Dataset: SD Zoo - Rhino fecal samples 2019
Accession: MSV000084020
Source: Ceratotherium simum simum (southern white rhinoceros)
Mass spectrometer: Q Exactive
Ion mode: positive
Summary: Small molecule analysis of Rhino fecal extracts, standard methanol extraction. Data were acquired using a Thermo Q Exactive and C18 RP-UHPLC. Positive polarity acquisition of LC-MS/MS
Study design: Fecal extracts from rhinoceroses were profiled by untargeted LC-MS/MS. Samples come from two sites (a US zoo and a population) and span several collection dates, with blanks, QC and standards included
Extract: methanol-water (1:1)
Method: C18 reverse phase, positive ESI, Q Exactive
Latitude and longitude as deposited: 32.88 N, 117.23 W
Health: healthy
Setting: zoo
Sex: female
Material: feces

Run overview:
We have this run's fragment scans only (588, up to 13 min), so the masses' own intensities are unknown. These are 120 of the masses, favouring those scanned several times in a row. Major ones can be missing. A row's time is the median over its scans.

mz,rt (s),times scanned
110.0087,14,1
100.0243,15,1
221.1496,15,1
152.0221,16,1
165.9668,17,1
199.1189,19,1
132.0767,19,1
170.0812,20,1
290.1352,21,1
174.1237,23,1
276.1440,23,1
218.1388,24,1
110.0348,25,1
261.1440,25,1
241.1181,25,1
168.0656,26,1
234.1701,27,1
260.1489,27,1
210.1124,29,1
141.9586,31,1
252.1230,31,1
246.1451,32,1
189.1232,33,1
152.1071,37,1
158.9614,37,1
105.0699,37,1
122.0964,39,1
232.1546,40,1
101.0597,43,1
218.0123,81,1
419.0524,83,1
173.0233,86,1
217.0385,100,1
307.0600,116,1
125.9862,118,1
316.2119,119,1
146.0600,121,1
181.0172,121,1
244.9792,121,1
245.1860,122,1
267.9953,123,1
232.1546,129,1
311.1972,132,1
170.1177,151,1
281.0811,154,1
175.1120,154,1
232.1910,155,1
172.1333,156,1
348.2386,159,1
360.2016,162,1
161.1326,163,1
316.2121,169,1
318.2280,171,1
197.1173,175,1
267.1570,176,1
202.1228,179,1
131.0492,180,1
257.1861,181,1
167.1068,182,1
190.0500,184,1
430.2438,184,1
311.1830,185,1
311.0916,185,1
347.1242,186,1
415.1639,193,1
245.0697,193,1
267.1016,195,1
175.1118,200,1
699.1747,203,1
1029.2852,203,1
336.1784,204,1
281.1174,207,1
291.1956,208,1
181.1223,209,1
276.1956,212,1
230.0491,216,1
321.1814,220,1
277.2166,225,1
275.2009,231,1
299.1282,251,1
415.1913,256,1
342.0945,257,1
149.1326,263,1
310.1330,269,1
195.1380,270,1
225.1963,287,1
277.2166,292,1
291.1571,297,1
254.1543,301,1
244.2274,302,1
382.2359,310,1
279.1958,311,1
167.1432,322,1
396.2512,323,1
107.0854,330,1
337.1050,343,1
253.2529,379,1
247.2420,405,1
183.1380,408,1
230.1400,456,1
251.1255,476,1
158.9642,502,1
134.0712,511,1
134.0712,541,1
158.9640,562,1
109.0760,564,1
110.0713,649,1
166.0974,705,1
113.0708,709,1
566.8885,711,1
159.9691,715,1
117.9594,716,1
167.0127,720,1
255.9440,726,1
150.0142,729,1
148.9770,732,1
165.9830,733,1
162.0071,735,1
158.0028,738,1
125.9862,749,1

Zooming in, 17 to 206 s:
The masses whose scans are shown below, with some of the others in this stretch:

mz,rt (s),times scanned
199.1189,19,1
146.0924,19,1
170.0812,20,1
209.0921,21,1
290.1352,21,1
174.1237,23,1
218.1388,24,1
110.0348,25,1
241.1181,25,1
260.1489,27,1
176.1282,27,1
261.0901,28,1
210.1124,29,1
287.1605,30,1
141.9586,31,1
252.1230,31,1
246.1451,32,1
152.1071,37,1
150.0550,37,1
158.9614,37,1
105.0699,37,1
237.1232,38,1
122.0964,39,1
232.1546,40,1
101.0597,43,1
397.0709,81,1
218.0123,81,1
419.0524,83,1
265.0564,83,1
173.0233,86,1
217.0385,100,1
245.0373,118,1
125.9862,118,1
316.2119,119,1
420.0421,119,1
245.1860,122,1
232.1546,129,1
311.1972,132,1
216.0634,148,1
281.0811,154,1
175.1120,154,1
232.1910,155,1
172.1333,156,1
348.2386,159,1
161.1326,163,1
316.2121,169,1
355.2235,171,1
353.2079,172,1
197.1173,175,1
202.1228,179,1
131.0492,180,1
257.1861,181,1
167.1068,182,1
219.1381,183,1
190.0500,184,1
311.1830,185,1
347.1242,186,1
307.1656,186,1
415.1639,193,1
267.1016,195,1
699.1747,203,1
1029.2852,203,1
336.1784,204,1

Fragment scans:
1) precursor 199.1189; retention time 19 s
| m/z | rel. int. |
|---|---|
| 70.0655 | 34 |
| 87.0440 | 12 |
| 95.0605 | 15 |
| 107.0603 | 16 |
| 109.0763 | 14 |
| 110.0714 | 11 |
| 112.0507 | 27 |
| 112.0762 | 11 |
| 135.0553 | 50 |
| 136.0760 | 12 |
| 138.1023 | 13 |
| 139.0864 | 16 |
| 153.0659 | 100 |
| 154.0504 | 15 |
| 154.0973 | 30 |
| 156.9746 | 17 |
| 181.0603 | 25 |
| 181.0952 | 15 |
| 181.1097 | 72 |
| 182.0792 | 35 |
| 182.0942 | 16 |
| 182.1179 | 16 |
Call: Best ion formula, uncertain: C8H15N4O2+.
Peak assignments: 70.0655 = C4H8N+ | 87.0440 = C4H7O2+ | 95.0605 = C5H7N2+ | 107.0603 = C6H7N2+ loss of C2H8N2O2 | 109.0763 = C6H9N2+ loss of C2H6N2O2 | 110.0714 = C5H8N3+ loss of C3H7NO2 | 112.0507 = C4H6N3O+ loss of C4H9NO | 112.0762 = C6H10NO+ loss of C2H5N3O | 135.0553 = C7H7N2O+ | 138.1023 = C7H12N3+ loss of CH3NO2 | 139.0864 = C7H11N2O+ loss of CH4N2O | 153.0659 = C7H9N2O2+ loss of CH6N2 | 154.0973 = C7H12N3O+ loss of CH3NO

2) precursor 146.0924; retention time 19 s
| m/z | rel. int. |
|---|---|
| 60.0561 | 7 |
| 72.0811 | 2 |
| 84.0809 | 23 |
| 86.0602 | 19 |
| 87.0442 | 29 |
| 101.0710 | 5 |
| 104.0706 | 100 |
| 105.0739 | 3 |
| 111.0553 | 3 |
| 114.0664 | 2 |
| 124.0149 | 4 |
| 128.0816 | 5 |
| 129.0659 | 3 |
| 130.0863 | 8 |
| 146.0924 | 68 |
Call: Ion formula C5H12N3O2+; adduct and structure open.
Peak assignments: 86.0602 = C4H8NO+ loss of CH4N2O | 87.0442 = C4H7O2+ loss of CH5N3 | 101.0710 = C4H9N2O+ loss of CH3NO | 104.0706 = C4H10NO2+ loss of CH2N2 | 128.0816 = C5H10N3O+ loss of H2O | 146.0924 = precursor

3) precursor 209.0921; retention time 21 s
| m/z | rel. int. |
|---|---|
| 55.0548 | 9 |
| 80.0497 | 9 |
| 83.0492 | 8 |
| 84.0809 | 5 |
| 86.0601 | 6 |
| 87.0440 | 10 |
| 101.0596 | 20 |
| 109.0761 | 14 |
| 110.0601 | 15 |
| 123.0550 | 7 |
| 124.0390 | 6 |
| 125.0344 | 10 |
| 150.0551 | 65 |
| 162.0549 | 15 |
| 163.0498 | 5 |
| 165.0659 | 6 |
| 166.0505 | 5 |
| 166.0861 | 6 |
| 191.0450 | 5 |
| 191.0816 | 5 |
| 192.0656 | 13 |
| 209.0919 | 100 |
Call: Ion formula C10H13N2O3+; adduct and structure open.
Peak assignments: 55.0548 = C4H7+ | 80.0497 = C5H6N+ | 83.0492 = C5H7O+ | 84.0809 = C5H10N+ | 86.0601 = C4H8NO+ | 87.0440 = C4H7O2+ | 101.0596 = C5H9O2+ | 109.0761 = C6H9N2+ | 110.0601 = C6H8NO+ loss of C4H5NO2 | 123.0550 = C6H7N2O+ loss of C4H6O2 | 124.0390 = C6H6NO2+ loss of C4H7NO | 125.0344 = C5H5N2O2+ loss of C5H8O | 150.0551 = C8H8NO2+ loss of C2H5NO | 162.0549 = C9H8NO2+ loss of CH5NO | 163.0498 = C8H7N2O2+ loss of C2H6O | 165.0659 = C8H9N2O2+ loss of C2H4O | 166.0505 = C8H8NO3+ loss of C2H5N | 166.0861 = C9H12NO2+ loss of HNCO | 191.0816 = C10H11N2O2+ loss of H2O | 192.0656 = C10H10NO3+ loss of NH3 | 209.0919 = precursor

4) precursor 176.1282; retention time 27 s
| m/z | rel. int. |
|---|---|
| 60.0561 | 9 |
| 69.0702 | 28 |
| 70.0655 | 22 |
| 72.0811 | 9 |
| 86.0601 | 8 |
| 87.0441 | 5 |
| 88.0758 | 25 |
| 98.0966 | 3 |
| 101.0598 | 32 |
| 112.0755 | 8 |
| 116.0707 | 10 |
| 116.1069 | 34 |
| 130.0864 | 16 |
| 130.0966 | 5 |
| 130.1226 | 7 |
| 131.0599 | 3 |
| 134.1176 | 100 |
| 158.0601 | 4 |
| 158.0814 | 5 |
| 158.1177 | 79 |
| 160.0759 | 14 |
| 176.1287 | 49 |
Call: Ion C8H18NO3+, likely [M+H]+ of C8H17NO3; structure open.
Ranked candidates for C8H17NO3 [M+H]+: N,N-bis(3-hydroxypropyl)acetamide, CC(=O)N(CCCO)CCCO, p=0.32 | none of these, p=0.68
Peak assignments: 69.0702 = C5H9+ | 70.0655 = C4H8N+ | 72.0811 = C4H10N+ | 86.0601 = C4H8NO+ loss of C4H10O2 | 87.0441 = C4H7O2+ loss of C4H11NO | 88.0758 = C4H10NO+ loss of C4H8O2 | 101.0598 = C5H9O2+ loss of C3H9NO | 112.0755 = C6H10NO+ | 116.0707 = C5H10NO2+ loss of C3H8O | 116.1069 = C6H14NO+ loss of C2H4O2 | 130.0864 = C6H12NO2+ loss of C2H6O | 130.1226 = C7H16NO+ loss of CH2O2 | 134.1176 = C6H16NO2+ loss of C2H2O | 158.1177 = C8H16NO2+ loss of H2O | 176.1287 = precursor

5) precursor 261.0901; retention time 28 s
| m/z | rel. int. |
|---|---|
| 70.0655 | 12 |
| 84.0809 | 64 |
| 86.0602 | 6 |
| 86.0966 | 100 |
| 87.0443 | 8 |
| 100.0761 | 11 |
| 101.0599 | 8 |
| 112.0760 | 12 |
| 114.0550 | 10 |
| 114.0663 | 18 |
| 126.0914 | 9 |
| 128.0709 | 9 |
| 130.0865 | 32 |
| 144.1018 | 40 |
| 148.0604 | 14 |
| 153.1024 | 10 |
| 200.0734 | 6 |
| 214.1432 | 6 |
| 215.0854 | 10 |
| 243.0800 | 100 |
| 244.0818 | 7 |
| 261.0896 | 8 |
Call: Ion C10H17N2O4S+, likely [M+H]+ of C10H16N2O4S; structure open.
Ranked candidates for C10H16N2O4S [M+H]+: Biotin sulfoxide, O=C(O)CCCCC1C2NC(=O)NC2C[S+]1[O-], p=0.50 | O=C(O)CCCCC1SC(O)C2NC(=O)NC12, p=0.04 | O=C(O)CCCCC1SCC2(O)NC(=O)NC12, p=0.03 | O=C(O)CSCC(=O)NC1CCCCNC1=O, p=0.03 | none of these, p=0.40
Peak assignments: 70.0655 = C4H8N+ | 84.0809 = C5H10N+ | 86.0602 = C4H8NO+ | 86.0966 = C5H12N+ | 87.0443 = C4H7O2+ | 100.0761 = C5H10NO+ | 101.0599 = C5H9O2+ | 112.0760 = C6H10NO+ | 114.0550 = C5H8NO2+ | 126.0914 = C7H12NO+ | 128.0709 = C6H10NO2+ | 130.0865 = C6H12NO2+ | 144.1018 = C7H14NO2+ | 148.0604 = C5H10NO4+ | 153.1024 = C8H13N2O+ | 200.0734 = C9H14NO2S+ loss of CH3NO2 | 215.0854 = C9H15N2O2S+ loss of CH2O2 | 243.0800 = C10H15N2O3S+ loss of H2O | 261.0896 = precursor

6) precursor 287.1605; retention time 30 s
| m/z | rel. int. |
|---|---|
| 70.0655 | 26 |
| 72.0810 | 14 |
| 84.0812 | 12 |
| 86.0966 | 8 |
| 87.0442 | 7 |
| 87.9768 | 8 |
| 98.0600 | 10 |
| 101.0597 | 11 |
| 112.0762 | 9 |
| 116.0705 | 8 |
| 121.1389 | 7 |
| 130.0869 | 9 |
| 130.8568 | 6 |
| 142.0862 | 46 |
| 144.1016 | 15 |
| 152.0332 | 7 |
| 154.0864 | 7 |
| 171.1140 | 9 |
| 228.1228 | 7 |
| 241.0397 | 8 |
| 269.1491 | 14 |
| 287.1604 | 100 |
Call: Ion C13H23N2O5+, likely [M+H]+ of C13H22N2O5; structure open.
Peak assignments: 70.0655 = C4H8N+ | 72.0810 = C4H10N+ | 84.0812 = C5H10N+ | 86.0966 = C5H12N+ | 87.0442 = C4H7O2+ | 98.0600 = C5H8NO+ | 101.0597 = C5H9O2+ | 112.0762 = C6H10NO+ | 116.0705 = C5H10NO2+ | 130.0869 = C6H12NO2+ | 142.0862 = C7H12NO2+ | 144.1016 = C7H14NO2+ | 154.0864 = C8H12NO2+ | 228.1228 = C11H18NO4+ loss of C2H5NO | 269.1491 = C13H21N2O4+ loss of H2O | 287.1604 = precursor

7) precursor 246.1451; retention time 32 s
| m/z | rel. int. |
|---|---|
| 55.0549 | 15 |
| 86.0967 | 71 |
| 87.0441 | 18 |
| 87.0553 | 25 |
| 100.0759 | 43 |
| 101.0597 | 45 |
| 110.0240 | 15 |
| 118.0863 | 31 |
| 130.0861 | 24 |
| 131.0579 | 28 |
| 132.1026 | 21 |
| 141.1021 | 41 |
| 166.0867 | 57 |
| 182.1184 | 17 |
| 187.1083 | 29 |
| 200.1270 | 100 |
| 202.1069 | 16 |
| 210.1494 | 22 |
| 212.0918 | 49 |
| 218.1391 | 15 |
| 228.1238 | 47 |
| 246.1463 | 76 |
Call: Ion C10H20N3O4+, likely [M+H]+ of C10H19N3O4; structure open. Likely class: Carboxylic acids and derivatives.
Peak assignments: 55.0549 = C4H7+ | 86.0967 = C5H12N+ | 87.0441 = C4H7O2+ | 87.0553 = C3H7N2O+ | 100.0759 = C5H10NO+ | 101.0597 = C5H9O2+ | 110.0240 = C5H4NO2+ | 118.0863 = C5H12NO2+ | 130.0861 = C6H12NO2+ | 132.1026 = C6H14NO2+ | 141.1021 = C7H13N2O+ | 166.0867 = C9H12NO2+ | 187.1083 = C8H15N2O3+ loss of C2H5NO | 202.1069 = C9H16NO4+ loss of CH4N2 | 246.1463 = precursor

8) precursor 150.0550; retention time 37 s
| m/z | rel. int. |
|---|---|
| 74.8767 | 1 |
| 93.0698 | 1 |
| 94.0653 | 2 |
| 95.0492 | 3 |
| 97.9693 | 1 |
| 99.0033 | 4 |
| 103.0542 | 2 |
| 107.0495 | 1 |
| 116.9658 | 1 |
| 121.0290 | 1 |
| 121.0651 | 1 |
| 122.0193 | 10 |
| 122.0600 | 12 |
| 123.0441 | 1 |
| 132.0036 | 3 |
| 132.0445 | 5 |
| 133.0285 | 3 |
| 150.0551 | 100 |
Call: Ion formula C8H8NO2+; adduct and structure open.
Peak assignments: 94.0653 = C6H8N+ loss of C2O2 | 95.0492 = C6H7O+ loss of C2HNO | 107.0495 = C7H7O+ loss of HNCO | 121.0290 = C7H5O2+ loss of CH3N | 122.0600 = C7H8NO+ loss of CO | 123.0441 = C7H7O2+ loss of HCN | 132.0445 = C8H6NO+ loss of H2O | 133.0285 = C8H5O2+ loss of NH3 | 150.0551 = precursor

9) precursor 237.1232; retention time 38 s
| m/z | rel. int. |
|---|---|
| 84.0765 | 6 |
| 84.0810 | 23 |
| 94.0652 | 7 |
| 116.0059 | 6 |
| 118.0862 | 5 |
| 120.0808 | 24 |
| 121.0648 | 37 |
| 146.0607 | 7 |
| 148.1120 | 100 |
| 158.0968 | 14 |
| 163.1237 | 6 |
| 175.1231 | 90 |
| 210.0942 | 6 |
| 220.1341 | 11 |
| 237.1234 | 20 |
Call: Ion formula C12H17N2O3+; adduct and structure open.
Peak assignments: 84.0810 = C5H10N+ | 94.0652 = C6H8N+ | 118.0862 = C5H12NO2+ | 120.0808 = C8H10N+ | 121.0648 = C8H9O+ | 146.0607 = C9H8NO+ loss of C3H9NO2 | 148.1120 = C10H14N+ loss of C2H3NO3 | 158.0968 = C11H12N+ loss of CH5NO3 | 163.1237 = C10H15N2+ loss of C2H2O3 | 175.1231 = C11H15N2+ loss of CH2O3 | 237.1234 = precursor

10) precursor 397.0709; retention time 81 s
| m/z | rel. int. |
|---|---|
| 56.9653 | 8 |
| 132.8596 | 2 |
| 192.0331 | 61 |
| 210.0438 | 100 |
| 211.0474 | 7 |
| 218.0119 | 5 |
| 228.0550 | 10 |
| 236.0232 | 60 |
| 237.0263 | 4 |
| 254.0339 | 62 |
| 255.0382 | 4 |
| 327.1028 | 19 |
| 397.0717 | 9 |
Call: Formula candidates: C16H17N2O8S+, score 0.13.

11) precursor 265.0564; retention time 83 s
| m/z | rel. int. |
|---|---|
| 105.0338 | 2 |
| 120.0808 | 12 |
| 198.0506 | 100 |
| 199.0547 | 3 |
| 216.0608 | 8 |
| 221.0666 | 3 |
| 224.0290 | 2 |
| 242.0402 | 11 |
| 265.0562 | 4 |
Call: Formula candidates: C13H14ClN2S+, score 0.87. If right, neutral C13H13ClN2S, [M+H]+.

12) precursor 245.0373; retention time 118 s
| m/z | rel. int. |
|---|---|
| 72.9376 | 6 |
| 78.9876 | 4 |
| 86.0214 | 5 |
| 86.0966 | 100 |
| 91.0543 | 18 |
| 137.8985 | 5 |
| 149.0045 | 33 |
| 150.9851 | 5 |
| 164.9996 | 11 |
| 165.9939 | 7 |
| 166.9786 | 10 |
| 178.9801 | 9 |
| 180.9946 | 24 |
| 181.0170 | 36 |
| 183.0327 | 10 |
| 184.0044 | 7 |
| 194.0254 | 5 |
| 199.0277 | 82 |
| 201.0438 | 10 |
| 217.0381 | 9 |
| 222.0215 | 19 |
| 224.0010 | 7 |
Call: By mass alone: 91.0543 C7H7+. Commonly read as 91.0543 (benzyl or tropylium), though other structures fit.

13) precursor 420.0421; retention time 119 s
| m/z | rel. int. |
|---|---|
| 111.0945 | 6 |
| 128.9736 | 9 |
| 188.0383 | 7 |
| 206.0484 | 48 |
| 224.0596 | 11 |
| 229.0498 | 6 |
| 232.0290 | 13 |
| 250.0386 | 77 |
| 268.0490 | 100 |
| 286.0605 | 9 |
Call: Formula candidates: C18H15ClN3O5S+, score 0.62. If right, neutral C18H14ClN3O5S, [M+H]+. Assuming C18H15ClN3O5S+: assigned product ions: 268.0490 C11H11ClN3O3+, 250.0386 C11H9ClN3O2+, 229.0498 C13H9O4+, 188.0383 C7H10NO3S+, 128.9736 C5H2ClO2+.

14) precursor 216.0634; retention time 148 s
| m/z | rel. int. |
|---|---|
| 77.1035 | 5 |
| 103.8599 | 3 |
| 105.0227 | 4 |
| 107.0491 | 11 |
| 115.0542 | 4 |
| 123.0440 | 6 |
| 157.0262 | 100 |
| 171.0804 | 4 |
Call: Ion formula C10H11NNaO3+; adduct and structure open. Another ion of the same compound would help confirm this.
Peak assignments: 107.0491 = C7H7O+ | 123.0440 = C7H7O2+ loss of C3H4NNaO | 157.0262 = C8H6NaO2+ loss of C2H5NO

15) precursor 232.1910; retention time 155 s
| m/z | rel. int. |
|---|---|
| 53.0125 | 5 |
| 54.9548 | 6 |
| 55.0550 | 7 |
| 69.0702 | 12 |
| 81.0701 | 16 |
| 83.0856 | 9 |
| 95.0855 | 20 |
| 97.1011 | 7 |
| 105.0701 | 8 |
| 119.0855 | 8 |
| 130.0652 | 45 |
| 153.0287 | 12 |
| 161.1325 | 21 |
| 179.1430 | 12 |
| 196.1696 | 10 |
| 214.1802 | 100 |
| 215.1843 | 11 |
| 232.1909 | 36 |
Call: Ion C12H26NO3+, likely [M+H]+ of C12H25NO3; structure open.
Peak assignments: 55.0550 = C4H7+ | 69.0702 = C5H9+ | 81.0701 = C6H9+ | 83.0856 = C6H11+ | 95.0855 = C7H11+ | 97.1011 = C7H13+ | 105.0701 = C8H9+ | 119.0855 = C9H11+ | 161.1325 = C12H17+ | 179.1430 = C12H19O+ loss of 2 H2O + NH3 | 196.1696 = C12H22NO+ loss of 2 H2O | 214.1802 = C12H24NO2+ loss of H2O | 232.1909 = precursor

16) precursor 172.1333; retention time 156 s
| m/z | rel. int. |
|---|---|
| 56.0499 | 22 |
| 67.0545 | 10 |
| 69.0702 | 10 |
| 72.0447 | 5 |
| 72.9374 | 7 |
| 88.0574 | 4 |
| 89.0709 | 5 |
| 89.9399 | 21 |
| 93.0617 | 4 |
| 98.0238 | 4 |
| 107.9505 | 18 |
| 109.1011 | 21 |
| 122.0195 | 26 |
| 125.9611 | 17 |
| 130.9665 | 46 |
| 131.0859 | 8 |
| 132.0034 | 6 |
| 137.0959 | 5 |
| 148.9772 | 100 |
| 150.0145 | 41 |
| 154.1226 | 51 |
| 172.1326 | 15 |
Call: Best ion formula, uncertain: C9H18NO2+. Some main peaks are unassigned, so the spectrum may be mixed.

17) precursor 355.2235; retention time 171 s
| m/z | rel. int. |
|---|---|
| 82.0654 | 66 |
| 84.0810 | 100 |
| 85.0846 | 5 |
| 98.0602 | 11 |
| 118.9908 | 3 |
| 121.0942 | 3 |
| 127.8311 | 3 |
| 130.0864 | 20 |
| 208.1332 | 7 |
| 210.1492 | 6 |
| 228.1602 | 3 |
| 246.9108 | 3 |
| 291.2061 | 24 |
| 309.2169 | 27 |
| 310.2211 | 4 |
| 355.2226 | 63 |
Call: Best ion formula, uncertain: C18H31N2O5+. Another ion of the same compound would help confirm this.
Peak assignments: 82.0654 = C5H8N+ | 84.0810 = C5H10N+ | 98.0602 = C5H8NO+ | 130.0864 = C6H12NO2+ | 208.1332 = C12H18NO2+ | 210.1492 = C12H20NO2+ | 291.2061 = C17H27N2O2+ loss of CH2O2 + H2O | 309.2169 = C17H29N2O3+ loss of CH2O2 | 355.2226 = precursor

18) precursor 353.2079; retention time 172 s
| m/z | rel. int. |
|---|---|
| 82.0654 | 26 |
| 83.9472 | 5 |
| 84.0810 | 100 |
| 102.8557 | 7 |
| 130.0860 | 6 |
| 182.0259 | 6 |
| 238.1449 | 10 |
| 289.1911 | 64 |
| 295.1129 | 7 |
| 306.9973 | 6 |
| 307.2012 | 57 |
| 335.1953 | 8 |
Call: Best ion formula, uncertain: C18H29N2O5+. Another ion of the same compound would help confirm this.
Peak assignments: 82.0654 = C5H8N+ | 84.0810 = C5H10N+ | 130.0860 = C6H12NO2+ | 238.1449 = C13H20NO3+ | 289.1911 = C17H25N2O2+ loss of CH2O2 + H2O | 307.2012 = C17H27N2O3+ loss of CH2O2

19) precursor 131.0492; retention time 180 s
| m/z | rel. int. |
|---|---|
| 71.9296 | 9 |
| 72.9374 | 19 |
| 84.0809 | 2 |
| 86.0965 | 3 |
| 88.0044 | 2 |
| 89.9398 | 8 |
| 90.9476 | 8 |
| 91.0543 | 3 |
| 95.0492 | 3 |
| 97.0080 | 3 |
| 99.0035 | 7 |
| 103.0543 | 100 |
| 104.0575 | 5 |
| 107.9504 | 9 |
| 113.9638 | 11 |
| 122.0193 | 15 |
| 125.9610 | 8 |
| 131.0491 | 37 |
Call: Ion formula C9H7O+; adduct and structure open.
Ranked candidates: Cinnamic acid, O=C(O)C=Cc1ccccc1 as [M+H-H2O]+, p=0.22 | Indenone, O=C1C=Cc2ccccc21 as [M+H]+, p=0.04 | none of these, p=0.74
Peak assignments: 103.0543 = C8H7+ loss of CO | 131.0491 = precursor

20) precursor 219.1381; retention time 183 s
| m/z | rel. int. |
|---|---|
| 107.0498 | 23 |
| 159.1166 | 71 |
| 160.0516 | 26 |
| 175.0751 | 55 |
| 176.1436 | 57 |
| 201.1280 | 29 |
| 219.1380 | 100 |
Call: Ion formula C14H19O2+; adduct and structure open. Possibly formed in the source.
Peak assignments: 107.0498 = C7H7O+ | 159.1166 = C12H15+ loss of C2H4O2 | 175.0751 = C11H11O2+ loss of C3H8 | 201.1280 = C14H17O+ loss of H2O | 219.1380 = precursor

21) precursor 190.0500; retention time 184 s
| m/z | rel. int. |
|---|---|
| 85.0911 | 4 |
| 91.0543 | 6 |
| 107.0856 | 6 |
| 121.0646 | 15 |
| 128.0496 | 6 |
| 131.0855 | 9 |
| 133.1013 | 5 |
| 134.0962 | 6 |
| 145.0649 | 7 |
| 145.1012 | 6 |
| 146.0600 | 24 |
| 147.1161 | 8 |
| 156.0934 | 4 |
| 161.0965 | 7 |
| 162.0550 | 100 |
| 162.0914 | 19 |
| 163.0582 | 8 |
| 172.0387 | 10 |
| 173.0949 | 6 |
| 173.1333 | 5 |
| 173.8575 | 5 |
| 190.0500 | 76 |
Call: Ion C10H8NO3+, likely [M+H]+ of C10H7NO3; structure open.
Ranked candidates for C10H7NO3 [M+H]+: Kynurenic acid, O=C(O)c1cc(=O)c2ccccc2[nH]1, p=0.49 | 8-hydroxy-2-quinolinecarboxylic acid, O=C(O)c1ccc2cccc(O)c2n1, p=0.07 | none of these, p=0.44
Peak assignments: 91.0543 = C7H7+ loss of C3HNO3 | 128.0496 = C9H6N+ loss of CH2O3 | 146.0600 = C9H8NO+ loss of CO2 | 162.0550 = C9H8NO2+ loss of CO | 172.0387 = C10H6NO2+ loss of H2O | 190.0500 = precursor

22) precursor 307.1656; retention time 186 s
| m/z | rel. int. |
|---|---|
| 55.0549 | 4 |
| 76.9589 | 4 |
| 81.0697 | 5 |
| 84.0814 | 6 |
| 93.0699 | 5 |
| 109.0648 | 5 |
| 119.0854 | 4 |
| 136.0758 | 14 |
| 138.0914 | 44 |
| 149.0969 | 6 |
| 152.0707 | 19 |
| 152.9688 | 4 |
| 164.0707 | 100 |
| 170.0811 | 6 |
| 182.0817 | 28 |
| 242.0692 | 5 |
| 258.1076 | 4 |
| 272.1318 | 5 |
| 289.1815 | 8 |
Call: Best ion formula, uncertain: C16H23N2O4+.
Peak assignments: 81.0697 = C6H9+ | 84.0814 = C5H10N+ | 93.0699 = C7H9+ | 109.0648 = C7H9O+ | 119.0854 = C9H11+ | 136.0758 = C8H10NO+ | 138.0914 = C8H12NO+ | 149.0969 = C10H13O+ | 152.0707 = C8H10NO2+ | 164.0707 = C9H10NO2+ | 170.0811 = C8H12NO3+ | 182.0817 = C9H12NO3+

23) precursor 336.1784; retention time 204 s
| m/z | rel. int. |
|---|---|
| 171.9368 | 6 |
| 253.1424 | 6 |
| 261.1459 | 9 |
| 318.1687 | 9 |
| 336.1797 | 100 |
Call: Ion formula C16H27NNaO5+; adduct and structure open.
Peak assignments: 261.1459 = C14H22NaO3+ loss of C2H5NO2 | 318.1687 = C16H25NNaO4+ loss of H2O | 336.1797 = precursor

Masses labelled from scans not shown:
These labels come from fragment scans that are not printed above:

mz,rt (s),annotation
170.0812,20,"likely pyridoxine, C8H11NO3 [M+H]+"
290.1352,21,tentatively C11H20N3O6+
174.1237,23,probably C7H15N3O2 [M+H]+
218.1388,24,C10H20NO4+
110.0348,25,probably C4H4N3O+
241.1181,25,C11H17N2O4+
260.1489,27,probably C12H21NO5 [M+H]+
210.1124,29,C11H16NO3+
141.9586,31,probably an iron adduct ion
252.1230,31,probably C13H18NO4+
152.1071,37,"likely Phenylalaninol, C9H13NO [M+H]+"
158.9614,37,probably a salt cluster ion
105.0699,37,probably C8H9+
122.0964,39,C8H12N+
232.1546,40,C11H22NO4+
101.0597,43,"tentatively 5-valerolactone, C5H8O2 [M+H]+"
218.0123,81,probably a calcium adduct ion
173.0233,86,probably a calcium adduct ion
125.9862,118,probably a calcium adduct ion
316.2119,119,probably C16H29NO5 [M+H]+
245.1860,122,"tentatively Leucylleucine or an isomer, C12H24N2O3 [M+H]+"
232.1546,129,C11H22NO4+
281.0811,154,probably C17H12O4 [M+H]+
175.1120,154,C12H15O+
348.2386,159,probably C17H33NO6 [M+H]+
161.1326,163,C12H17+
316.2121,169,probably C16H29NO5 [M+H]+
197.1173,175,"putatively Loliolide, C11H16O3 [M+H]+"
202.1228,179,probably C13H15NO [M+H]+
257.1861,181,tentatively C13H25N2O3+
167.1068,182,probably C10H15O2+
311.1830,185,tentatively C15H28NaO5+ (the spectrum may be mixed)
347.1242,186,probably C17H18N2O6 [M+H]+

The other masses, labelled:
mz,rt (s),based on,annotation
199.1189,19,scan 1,tentatively C8H15N4O2+
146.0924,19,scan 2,C5H12N3O2+
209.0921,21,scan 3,C10H13N2O3+
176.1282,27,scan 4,probably C8H17NO3 [M+H]+
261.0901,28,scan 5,probably C10H16N2O4S [M+H]+
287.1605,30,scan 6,probably C13H22N2O5 [M+H]+
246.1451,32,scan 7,probably C10H19N3O4 [M+H]+
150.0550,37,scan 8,C8H8NO2+
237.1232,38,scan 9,C12H17N2O3+
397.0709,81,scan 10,not assigned
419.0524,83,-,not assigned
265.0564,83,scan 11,not assigned
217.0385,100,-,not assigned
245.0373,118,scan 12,not assigned
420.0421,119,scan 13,not assigned
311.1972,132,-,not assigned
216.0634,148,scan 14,probably C10H11NNaO3+
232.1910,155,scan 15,probably C12H25NO3 [M+H]+
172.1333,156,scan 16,tentatively C9H18NO2+ (the spectrum may be mixed)
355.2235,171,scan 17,tentatively C18H31N2O5+
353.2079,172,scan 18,tentatively C18H29N2O5+
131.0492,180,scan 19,C9H7O+
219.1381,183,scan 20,C14H19O2+
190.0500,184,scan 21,probably C10H7NO3 [M+H]+
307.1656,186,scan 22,tentatively C16H23N2O4+
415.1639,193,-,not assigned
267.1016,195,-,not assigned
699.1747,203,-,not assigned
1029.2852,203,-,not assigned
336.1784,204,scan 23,C16H27NNaO5+